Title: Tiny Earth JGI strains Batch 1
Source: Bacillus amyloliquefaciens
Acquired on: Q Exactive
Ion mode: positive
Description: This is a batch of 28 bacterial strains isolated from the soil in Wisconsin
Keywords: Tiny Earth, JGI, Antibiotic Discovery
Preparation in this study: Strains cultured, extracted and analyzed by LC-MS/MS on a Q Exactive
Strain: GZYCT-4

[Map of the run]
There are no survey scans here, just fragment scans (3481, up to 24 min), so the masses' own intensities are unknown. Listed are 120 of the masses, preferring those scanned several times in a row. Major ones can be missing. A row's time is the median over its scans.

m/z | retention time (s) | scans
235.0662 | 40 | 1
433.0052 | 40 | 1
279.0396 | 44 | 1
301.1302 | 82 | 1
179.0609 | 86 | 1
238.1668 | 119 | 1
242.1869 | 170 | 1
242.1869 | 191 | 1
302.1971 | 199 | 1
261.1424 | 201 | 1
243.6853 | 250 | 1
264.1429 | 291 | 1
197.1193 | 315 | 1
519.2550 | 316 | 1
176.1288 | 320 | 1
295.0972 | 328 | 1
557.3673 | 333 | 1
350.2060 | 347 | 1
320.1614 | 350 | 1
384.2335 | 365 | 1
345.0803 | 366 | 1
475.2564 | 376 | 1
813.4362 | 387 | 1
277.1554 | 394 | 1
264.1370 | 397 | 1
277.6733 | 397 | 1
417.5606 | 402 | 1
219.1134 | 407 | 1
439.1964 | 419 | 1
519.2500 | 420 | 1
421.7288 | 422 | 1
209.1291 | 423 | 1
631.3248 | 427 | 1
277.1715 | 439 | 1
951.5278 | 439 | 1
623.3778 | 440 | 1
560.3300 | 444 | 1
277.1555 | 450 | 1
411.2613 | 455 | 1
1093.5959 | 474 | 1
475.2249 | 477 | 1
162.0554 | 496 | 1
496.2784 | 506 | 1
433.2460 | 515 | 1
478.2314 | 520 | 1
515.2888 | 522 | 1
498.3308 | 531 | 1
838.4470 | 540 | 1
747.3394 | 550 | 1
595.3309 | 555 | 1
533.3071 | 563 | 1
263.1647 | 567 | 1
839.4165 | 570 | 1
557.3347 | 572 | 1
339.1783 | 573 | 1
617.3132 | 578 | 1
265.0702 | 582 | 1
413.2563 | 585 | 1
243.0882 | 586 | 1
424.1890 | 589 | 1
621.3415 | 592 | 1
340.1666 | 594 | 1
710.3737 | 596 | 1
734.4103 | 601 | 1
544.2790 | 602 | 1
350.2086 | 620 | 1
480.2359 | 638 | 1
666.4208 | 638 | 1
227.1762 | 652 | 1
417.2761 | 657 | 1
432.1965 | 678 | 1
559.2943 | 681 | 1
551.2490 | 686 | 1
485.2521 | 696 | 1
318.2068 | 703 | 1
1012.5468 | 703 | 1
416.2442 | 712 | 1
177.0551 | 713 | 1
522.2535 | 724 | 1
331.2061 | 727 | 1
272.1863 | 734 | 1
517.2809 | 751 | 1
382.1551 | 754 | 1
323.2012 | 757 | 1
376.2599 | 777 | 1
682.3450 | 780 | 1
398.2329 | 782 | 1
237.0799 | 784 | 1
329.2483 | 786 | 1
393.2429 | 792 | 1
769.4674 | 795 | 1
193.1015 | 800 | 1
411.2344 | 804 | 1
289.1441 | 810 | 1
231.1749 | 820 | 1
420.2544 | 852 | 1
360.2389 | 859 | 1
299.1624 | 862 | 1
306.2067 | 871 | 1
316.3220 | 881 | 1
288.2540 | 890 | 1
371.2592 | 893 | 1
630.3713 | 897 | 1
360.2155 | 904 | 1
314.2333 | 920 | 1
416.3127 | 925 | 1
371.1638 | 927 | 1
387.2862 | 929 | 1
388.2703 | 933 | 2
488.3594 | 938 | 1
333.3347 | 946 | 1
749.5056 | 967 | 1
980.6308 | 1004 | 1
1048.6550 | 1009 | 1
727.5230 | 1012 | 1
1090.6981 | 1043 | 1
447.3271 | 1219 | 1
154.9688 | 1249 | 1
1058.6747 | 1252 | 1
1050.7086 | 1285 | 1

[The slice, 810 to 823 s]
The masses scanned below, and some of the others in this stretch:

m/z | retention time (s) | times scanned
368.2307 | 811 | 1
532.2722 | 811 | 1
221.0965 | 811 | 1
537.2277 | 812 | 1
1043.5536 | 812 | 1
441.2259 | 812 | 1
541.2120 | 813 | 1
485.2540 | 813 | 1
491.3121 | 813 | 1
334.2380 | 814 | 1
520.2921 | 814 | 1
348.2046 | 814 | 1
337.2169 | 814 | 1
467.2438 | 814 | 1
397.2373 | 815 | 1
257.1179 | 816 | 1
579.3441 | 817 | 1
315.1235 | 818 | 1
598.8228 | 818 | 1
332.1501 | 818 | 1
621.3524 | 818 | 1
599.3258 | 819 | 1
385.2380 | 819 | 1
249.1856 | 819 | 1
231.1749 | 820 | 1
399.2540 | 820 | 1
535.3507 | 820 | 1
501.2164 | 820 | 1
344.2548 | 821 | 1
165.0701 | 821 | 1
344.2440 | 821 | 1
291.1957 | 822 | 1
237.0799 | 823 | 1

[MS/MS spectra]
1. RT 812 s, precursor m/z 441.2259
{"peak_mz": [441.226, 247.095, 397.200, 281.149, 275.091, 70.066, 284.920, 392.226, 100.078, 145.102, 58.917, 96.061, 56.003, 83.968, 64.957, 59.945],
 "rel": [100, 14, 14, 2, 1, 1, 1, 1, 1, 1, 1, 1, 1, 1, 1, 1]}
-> Ion formula probably C24H34NaO6+.
Peak formulas, by exact mass:
- 145.102 C11H13+
- 247.095 C12H16NaO4+
- 275.091 C13H16NaO5+
- 397.200 C22H30NaO5+
- 441.226 C24H34NaO6+ (precursor)

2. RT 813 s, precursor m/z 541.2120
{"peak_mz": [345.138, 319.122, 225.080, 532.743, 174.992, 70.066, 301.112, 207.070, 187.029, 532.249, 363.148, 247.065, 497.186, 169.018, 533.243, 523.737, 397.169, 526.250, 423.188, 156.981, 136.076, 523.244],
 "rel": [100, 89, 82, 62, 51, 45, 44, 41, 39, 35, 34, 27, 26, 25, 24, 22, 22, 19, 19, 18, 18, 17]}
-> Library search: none. No confident formula. Small ions: 136.076 C8H10NO+.

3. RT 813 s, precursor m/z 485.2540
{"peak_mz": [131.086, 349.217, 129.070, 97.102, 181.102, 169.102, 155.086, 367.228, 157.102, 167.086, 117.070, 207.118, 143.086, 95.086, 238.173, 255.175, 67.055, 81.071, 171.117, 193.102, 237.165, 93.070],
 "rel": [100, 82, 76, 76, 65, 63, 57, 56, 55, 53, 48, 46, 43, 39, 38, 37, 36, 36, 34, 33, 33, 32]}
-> Ion formula probably C28H37O7+.
Peak formulas, by exact mass:
- 67.055 C5H7+
- 81.071 C6H9+
- 93.070 C7H9+
- 95.086 C7H11+
- 97.102 C7H13+
- 117.070 C9H9+
- 129.070 C10H9+
- 131.086 C10H11+
- 143.086 C11H11+
- 155.086 C12H11+
- 157.102 C12H13+
- 167.086 C13H11+
- 169.102 C13H13+
- 171.117 C13H15+
- 181.102 C14H13+
- 193.102 C15H13+
- 207.118 C16H15+
- 237.165 C18H21+
- 238.173 C18H22+•
- 255.175 C18H23O+
- 349.217 C24H29O2+
- 367.228 C24H31O3+

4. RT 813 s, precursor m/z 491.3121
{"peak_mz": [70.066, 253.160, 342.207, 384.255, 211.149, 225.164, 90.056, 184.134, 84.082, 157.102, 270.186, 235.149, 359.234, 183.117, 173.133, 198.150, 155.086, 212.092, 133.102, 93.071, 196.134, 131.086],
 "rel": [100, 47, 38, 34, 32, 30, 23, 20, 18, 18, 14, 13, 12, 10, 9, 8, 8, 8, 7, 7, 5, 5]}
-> Ion formula probably C27H43N2O6+.
Peak formulas, by exact mass:
- 70.066 C4H8N+
- 84.082 C5H10N+
- 90.056 C3H8NO2+
- 93.071 C7H9+
- 131.086 C10H11+
- 133.102 C10H13+
- 155.086 C12H11+
- 157.102 C12H13+
- 173.133 C13H17+
- 183.117 C14H15+
- 184.134 C10H18NO2+
- 196.134 C11H18NO2+
- 198.150 C11H20NO2+
- 211.149 C16H19+
- 212.092 C10H14NO4+
- 225.164 C17H21+
- 235.149 C18H19+
- 253.160 C18H21O+
- 270.186 C18H24NO+
- 342.207 C21H28NO3+
- 359.234 C21H31N2O3+
- 384.255 C24H34NO3+

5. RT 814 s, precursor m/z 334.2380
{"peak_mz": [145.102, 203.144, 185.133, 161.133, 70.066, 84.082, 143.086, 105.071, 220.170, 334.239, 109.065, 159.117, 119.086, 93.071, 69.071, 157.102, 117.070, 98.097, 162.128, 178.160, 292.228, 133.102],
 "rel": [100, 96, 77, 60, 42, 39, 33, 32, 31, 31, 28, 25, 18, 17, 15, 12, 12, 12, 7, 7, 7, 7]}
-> Ion formula C20H32NO3+; adduct and structure open.
Peak formulas, by exact mass:
- 69.071 C5H9+
- 70.066 C4H8N+
- 84.082 C5H10N+
- 93.071 C7H9+
- 98.097 C6H12N+
- 105.071 C8H9+
- 109.065 C7H9O+
- 117.070 C9H9+
- 119.086 C9H11+
- 133.102 C10H13+
- 143.086 C11H11+
- 145.102 C11H13+
- 157.102 C12H13+
- 159.117 C12H15+
- 161.133 C12H17+
- 162.128 C11H16N+
- 178.160 C12H20N+
- 185.133 C14H17+
- 203.144 C14H19O+
- 220.170 C14H22NO+
- 292.228 C18H30NO2+
- 334.239 C20H32NO3+ (precursor)

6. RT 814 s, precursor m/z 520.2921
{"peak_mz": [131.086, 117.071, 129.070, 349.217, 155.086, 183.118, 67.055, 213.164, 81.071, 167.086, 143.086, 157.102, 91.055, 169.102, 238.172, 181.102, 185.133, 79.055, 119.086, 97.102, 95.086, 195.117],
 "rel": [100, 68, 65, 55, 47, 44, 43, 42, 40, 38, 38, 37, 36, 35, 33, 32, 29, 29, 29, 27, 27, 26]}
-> Likely formula C28H38O8 ([M+NH4]+, ion C28H42NO8+).
Peak formulas, by exact mass:
- 67.055 C5H7+
- 79.055 C6H7+
- 81.071 C6H9+
- 91.055 C7H7+
- 95.086 C7H11+
- 97.102 C7H13+
- 117.071 C9H9+
- 119.086 C9H11+
- 129.070 C10H9+
- 131.086 C10H11+
- 143.086 C11H11+
- 155.086 C12H11+
- 157.102 C12H13+
- 167.086 C13H11+
- 169.102 C13H13+
- 181.102 C14H13+
- 183.118 C14H15+
- 185.133 C14H17+
- 195.117 C15H15+
- 213.164 C16H21+
- 238.172 C18H22+•
Possible structures for C28H38O8 [M+NH4]+ (probability):
- 48% 7-O-succinyl macrolactin A, CC1CCCC=CC=CC(O)CC(O)CC=CC=CC(OC(=O)CCC(=O)O)CC=CC=CC(=O)O1
- 52% other

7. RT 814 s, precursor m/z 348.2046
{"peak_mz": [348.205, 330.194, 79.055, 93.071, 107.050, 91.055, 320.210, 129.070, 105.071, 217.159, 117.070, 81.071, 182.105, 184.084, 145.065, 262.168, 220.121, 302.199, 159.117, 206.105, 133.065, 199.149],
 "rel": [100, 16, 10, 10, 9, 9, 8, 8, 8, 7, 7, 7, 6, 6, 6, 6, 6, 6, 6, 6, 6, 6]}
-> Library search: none. No confident formula. Precursor loses H2O to 330.194, CO to 320.210, CH2O2 to 302.199. Small ions: 159.117 C12H15+, 129.070 C10H9+, 117.070 C9H9+, 107.050 C7H7O+, 105.071 C8H9+, 91.055 C7H7+, 81.071 C6H9+.

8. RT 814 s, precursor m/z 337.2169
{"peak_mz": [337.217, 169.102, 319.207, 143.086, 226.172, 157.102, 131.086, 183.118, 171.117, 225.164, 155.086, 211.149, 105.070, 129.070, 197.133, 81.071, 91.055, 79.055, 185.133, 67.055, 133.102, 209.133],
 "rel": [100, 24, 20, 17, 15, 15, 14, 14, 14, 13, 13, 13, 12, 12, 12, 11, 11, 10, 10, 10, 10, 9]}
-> Ion formula C23H29O2+; adduct and structure open.
Peak formulas, by exact mass:
- 67.055 C5H7+
- 79.055 C6H7+
- 81.071 C6H9+
- 91.055 C7H7+
- 105.070 C8H9+
- 129.070 C10H9+
- 131.086 C10H11+
- 133.102 C10H13+
- 143.086 C11H11+
- 155.086 C12H11+
- 157.102 C12H13+
- 169.102 C13H13+
- 171.117 C13H15+
- 183.118 C14H15+
- 185.133 C14H17+
- 197.133 C15H17+
- 209.133 C16H17+
- 211.149 C16H19+
- 225.164 C17H21+
- 226.172 C17H22+•
- 319.207 C23H27O+
- 337.217 C23H29O2+ (precursor)

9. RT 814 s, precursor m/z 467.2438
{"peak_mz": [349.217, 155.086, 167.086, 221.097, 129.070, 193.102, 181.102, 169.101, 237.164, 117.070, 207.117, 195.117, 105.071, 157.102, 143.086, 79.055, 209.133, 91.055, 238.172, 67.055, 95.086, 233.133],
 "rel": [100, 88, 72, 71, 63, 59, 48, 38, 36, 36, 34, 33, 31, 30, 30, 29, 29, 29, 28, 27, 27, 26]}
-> Appears at about the same time as scan 6, and together they fit one molecule, C28H38O8, as [M+NH4]+ there and [M+H-2H2O]+ here. So this ion is probably C28H35O6+.
Peak formulas, by exact mass:
- 67.055 C5H7+
- 79.055 C6H7+
- 91.055 C7H7+
- 95.086 C7H11+
- 105.071 C8H9+
- 117.070 C9H9+
- 129.070 C10H9+
- 143.086 C11H11+
- 155.086 C12H11+
- 157.102 C12H13+
- 167.086 C13H11+
- 169.101 C13H13+
- 181.102 C14H13+
- 193.102 C15H13+
- 195.117 C15H15+
- 207.117 C16H15+
- 209.133 C16H17+
- 221.097 C16H13O+
- 233.133 C18H17+
- 237.164 C18H21+
- 238.172 C18H22+•
- 349.217 C24H29O2+

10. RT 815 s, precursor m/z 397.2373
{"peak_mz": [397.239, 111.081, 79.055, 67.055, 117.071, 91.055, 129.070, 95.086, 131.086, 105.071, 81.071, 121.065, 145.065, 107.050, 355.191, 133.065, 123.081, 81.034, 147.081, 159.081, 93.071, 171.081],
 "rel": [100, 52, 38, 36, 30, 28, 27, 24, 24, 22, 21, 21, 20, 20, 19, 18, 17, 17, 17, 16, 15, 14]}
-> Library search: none. No confident formula. Precursor loses C3H6 to 355.191. Small ions: 131.086 C10H11+, 129.070 C10H9+, 123.081 C8H11O+, 121.065 C8H9O+, 117.071 C9H9+, 111.081 C7H11O+, 107.050 C7H7O+, 105.071 C8H9+, 95.086 C7H11+, 93.071 C7H9+, 91.055 C7H7+, 81.071 C6H9+, 81.034 C5H5O+.

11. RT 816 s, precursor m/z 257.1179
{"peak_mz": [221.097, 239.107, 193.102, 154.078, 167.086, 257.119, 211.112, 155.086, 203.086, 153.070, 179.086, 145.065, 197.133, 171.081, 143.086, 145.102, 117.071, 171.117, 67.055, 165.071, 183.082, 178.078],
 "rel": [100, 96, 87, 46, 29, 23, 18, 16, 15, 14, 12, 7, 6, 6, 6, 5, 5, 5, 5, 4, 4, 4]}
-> Ion formula C16H17O3+; adduct and structure open.
Peak formulas, by exact mass:
- 67.055 C5H7+
- 117.071 C9H9+
- 143.086 C11H11+
- 145.065 C10H9O+
- 145.102 C11H13+
- 153.070 C12H9+
- 154.078 C12H10+•
- 155.086 C12H11+
- 165.071 C13H9+
- 167.086 C13H11+
- 171.081 C12H11O+
- 171.117 C13H15+
- 179.086 C14H11+
- 193.102 C15H13+
- 203.086 C16H11+
- 211.112 C15H15O+
- 221.097 C16H13O+
- 239.107 C16H15O2+
- 257.119 C16H17O3+ (precursor)

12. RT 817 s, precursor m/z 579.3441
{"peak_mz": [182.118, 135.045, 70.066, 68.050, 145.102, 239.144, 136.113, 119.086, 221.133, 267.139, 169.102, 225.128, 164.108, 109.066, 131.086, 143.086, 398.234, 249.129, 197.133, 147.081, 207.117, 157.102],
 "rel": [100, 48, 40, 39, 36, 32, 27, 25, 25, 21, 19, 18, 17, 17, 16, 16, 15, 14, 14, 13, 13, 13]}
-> Ion formula probably C34H47N2O6+.
Peak formulas, by exact mass:
- 68.050 C4H6N+
- 70.066 C4H8N+
- 109.066 C7H9O+
- 119.086 C9H11+
- 131.086 C10H11+
- 135.045 C8H7O2+
- 136.113 C9H14N+
- 143.086 C11H11+
- 145.102 C11H13+
- 147.081 C10H11O+
- 157.102 C12H13+
- 164.108 C10H14NO+
- 169.102 C13H13+
- 182.118 C10H16NO2+
- 197.133 C15H17+
- 207.117 C16H15+
- 221.133 C17H17+
- 225.128 C16H17O+
- 239.144 C17H19O+
- 249.129 C18H17O+
- 267.139 C18H19O2+
- 398.234 C24H32NO4+

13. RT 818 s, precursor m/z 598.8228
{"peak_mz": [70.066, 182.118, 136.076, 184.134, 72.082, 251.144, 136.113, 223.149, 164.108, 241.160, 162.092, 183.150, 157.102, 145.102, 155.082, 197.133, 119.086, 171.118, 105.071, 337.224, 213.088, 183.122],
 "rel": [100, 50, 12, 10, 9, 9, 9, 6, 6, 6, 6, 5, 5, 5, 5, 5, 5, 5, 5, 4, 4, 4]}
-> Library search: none. No confident formula. Small ions: 164.108 C10H14NO+, 157.102 C12H13+, 136.113 C9H14N+, 136.076 C8H10NO+.

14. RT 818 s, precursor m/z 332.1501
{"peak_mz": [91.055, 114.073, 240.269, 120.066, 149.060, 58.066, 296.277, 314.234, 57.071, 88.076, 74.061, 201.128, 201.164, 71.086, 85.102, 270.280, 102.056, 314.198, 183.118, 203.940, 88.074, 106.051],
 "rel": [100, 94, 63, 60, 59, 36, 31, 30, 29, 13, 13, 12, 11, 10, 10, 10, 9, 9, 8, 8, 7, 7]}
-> Ion formula C18H22NO5+; adduct and structure open.
Peak formulas, by exact mass:
- 57.071 C4H9+
- 71.086 C5H11+
- 85.102 C6H13+
- 91.055 C7H7+
- 149.060 C9H9O2+
- 183.118 C14H15+
- 201.128 C14H17O+
- 201.164 C15H21+

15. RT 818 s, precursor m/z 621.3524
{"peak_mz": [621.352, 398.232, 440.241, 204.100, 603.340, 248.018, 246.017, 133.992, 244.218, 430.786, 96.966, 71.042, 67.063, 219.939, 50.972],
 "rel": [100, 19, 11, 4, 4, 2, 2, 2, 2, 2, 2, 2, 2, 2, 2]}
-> Ion formula probably C34H50N2NaO7+. Another ion of the same compound would help confirm this.
Peak formulas, by exact mass:
- 204.100 C10H15NNaO2+
- 248.018 C9H7NNaO6+
- 398.232 C22H33NNaO4+
- 440.241 C24H35NNaO5+
- 621.352 C34H50N2NaO7+ (precursor)

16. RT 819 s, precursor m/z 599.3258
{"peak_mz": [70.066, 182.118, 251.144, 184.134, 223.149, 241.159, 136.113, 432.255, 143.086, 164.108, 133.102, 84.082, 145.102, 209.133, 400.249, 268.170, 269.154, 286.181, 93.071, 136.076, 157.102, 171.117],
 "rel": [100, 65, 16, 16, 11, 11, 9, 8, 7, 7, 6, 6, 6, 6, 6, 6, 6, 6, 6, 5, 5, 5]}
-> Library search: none. No confident formula. Small ions: 164.108 C10H14NO+, 145.102 C11H13+, 143.086 C11H11+, 136.113 C9H14N+, 133.102 C10H13+, 93.071 C7H9+, 84.082 C5H10N+.

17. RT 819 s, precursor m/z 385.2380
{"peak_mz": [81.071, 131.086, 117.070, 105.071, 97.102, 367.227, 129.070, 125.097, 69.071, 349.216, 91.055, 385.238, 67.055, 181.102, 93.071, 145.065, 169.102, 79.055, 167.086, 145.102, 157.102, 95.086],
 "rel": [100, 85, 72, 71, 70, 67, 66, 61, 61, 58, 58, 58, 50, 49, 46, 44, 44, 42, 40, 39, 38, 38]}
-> Ion formula C24H33O4+; adduct and structure open.
Peak formulas, by exact mass:
- 67.055 C5H7+
- 69.071 C5H9+
- 79.055 C6H7+
- 81.071 C6H9+
- 91.055 C7H7+
- 93.071 C7H9+
- 95.086 C7H11+
- 97.102 C7H13+
- 105.071 C8H9+
- 117.070 C9H9+
- 125.097 C8H13O+
- 129.070 C10H9+
- 131.086 C10H11+
- 145.065 C10H9O+
- 145.102 C11H13+
- 157.102 C12H13+
- 167.086 C13H11+
- 169.102 C13H13+
- 181.102 C14H13+
- 367.227 C24H31O3+
- 385.238 C24H33O4+ (precursor)

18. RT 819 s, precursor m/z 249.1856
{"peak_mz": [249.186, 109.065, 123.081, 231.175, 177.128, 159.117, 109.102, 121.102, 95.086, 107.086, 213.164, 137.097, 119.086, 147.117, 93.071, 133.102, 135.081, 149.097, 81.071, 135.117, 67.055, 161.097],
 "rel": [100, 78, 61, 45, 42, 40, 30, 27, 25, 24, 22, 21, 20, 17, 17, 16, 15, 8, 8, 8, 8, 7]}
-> Ion formula C16H25O2+; adduct and structure open.
Peak formulas, by exact mass:
- 67.055 C5H7+
- 81.071 C6H9+
- 93.071 C7H9+
- 95.086 C7H11+
- 107.086 C8H11+
- 109.065 C7H9O+
- 109.102 C8H13+
- 119.086 C9H11+
- 121.102 C9H13+
- 123.081 C8H11O+
- 133.102 C10H13+
- 135.081 C9H11O+
- 135.117 C10H15+
- 137.097 C9H13O+
- 147.117 C11H15+
- 149.097 C10H13O+
- 159.117 C12H15+
- 161.097 C11H13O+
- 177.128 C12H17O+
- 213.164 C16H21+
- 231.175 C16H23O+
- 249.186 C16H25O2+ (precursor)

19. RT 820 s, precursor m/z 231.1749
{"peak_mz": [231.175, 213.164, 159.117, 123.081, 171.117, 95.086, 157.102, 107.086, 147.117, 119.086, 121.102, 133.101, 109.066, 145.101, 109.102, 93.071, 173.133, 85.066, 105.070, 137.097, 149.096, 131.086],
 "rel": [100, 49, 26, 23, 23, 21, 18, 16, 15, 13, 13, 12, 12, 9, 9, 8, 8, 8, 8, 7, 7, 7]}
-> Ion formula C16H23O+; adduct and structure open.
Peak formulas, by exact mass:
- 85.066 C5H9O+
- 93.071 C7H9+
- 95.086 C7H11+
- 105.070 C8H9+
- 107.086 C8H11+
- 109.066 C7H9O+
- 109.102 C8H13+
- 119.086 C9H11+
- 121.102 C9H13+
- 123.081 C8H11O+
- 131.086 C10H11+
- 133.101 C10H13+
- 137.097 C9H13O+
- 145.101 C11H13+
- 147.117 C11H15+
- 149.096 C10H13O+
- 157.102 C12H13+
- 159.117 C12H15+
- 171.117 C13H15+
- 173.133 C13H17+
- 213.164 C16H21+
- 231.175 C16H23O+ (precursor)

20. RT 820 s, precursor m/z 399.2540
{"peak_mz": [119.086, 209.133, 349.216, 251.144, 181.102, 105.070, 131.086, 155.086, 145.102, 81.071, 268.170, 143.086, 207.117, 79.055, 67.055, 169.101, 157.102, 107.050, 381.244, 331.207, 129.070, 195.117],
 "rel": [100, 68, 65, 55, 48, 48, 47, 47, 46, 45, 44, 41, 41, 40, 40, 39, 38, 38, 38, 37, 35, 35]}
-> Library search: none. No confident formula. Precursor loses H2O to 381.244. Small ions: 157.102 C12H13+, 155.086 C12H11+, 145.102 C11H13+, 143.086 C11H11+, 131.086 C10H11+, 129.070 C10H9+, 119.086 C9H11+, 107.050 C7H7O+, 105.070 C8H9+, 81.071 C6H9+, 79.055 C6H7+.

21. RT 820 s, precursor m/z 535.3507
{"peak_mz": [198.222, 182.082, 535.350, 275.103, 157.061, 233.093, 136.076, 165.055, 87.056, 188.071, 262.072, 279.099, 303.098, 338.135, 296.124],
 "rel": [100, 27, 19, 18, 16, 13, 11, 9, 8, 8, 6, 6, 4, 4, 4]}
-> Ion formula probably C28H47N4O6+.
Peak formulas, by exact mass:
- 87.056 C3H7N2O+
- 136.076 C8H10NO+
- 157.061 C6H9N2O3+
- 165.055 C9H9O3+
- 182.082 C9H12NO3+
- 188.071 C11H10NO2+
- 198.222 C13H28N+
- 233.093 C12H13N2O3+
- 262.072 C13H12NO5+
- 275.103 C14H15N2O4+
- 279.099 C13H15N2O5+
- 535.350 C28H47N4O6+ (precursor)

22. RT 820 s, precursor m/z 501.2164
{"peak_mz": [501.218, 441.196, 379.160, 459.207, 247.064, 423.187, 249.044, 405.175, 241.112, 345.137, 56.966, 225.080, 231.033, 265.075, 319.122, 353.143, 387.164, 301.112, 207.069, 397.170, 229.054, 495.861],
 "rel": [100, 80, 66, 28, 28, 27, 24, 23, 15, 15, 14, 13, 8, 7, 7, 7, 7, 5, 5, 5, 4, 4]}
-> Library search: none. Formula candidates: C24H37O9S+, score 0.16. Precursor loses C2H2O to 459.207, C2H4O2 to 441.196.

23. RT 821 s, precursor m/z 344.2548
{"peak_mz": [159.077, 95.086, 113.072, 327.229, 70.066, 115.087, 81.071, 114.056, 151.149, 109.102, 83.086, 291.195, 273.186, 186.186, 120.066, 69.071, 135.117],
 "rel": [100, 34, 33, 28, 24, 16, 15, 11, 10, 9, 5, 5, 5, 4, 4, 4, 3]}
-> Likely formula C17H33N3O4 ([M+H]+, ion C17H34N3O4+).
Peak formulas, by exact mass:
- 70.066 C4H8N+
- 81.071 C6H9+
- 83.086 C6H11+
- 95.086 C7H11+
- 109.102 C8H13+
- 113.072 C5H9N2O+
- 114.056 C5H8NO2+
- 115.087 C5H11N2O+
- 120.066 C4H10NO3+
- 151.149 C11H19+
- 159.077 C6H11N2O3+
- 186.186 C11H24NO+
- 327.229 C17H31N2O4+
Possible structures for C17H33N3O4 [M+H]+ (probability):
- 8% 5-(carbamoylamino)-2-(undecanoylamino)pentanoic acid, CCCCCCCCCCC(=O)NC(CCCNC(N)=O)C(=O)O (in silico)
- 92% other

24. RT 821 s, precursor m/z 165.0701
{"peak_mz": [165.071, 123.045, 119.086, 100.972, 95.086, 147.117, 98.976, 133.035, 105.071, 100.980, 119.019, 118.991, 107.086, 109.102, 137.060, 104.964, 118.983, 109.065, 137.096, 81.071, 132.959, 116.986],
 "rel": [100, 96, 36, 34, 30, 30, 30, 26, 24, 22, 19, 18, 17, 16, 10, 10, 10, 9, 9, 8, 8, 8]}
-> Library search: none. No confident formula.

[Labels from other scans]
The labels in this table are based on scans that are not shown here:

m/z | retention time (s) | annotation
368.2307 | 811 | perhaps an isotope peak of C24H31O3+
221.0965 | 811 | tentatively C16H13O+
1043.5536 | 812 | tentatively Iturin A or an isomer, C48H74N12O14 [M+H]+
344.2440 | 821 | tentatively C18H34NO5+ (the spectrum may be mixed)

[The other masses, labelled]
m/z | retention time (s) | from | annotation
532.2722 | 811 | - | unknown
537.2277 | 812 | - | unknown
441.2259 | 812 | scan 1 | tentatively C24H34NaO6+
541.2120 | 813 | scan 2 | unknown
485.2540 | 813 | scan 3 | tentatively C28H37O7+
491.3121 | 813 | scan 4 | tentatively C27H43N2O6+
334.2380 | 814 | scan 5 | C20H32NO3+
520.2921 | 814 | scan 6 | probably C28H38O8 [M+NH4]+
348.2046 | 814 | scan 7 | unknown
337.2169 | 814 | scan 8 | C23H29O2+
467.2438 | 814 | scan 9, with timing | probably [M+H-2H2O]+ of the molecule that gives 520.2921 (C28H38O8)
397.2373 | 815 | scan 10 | unknown
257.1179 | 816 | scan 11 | C16H17O3+
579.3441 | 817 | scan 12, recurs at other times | tentatively C34H47N2O6+ (perhaps background, or a peak's tail)
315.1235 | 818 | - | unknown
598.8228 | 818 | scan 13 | unknown
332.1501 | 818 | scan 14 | C18H22NO5+
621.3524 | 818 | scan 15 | tentatively C34H50N2NaO7+
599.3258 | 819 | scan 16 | unknown
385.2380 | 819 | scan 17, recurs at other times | C24H33O4+ (perhaps background, or a peak's tail)
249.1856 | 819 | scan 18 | C16H25O2+
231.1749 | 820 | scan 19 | C16H23O+
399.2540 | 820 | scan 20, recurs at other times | unknown (perhaps background, or a peak's tail)
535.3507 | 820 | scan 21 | tentatively C28H47N4O6+
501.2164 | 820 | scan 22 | unknown
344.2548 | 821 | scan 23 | probably C17H33N3O4 [M+H]+
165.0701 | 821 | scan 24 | unknown
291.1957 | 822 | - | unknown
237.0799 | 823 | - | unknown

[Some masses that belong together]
- At 814 s, 2 masses probably come from one molecule, C28H38O8: 520.2921 [M+NH4]+ and 467.2438 [M+H-2H2O]+.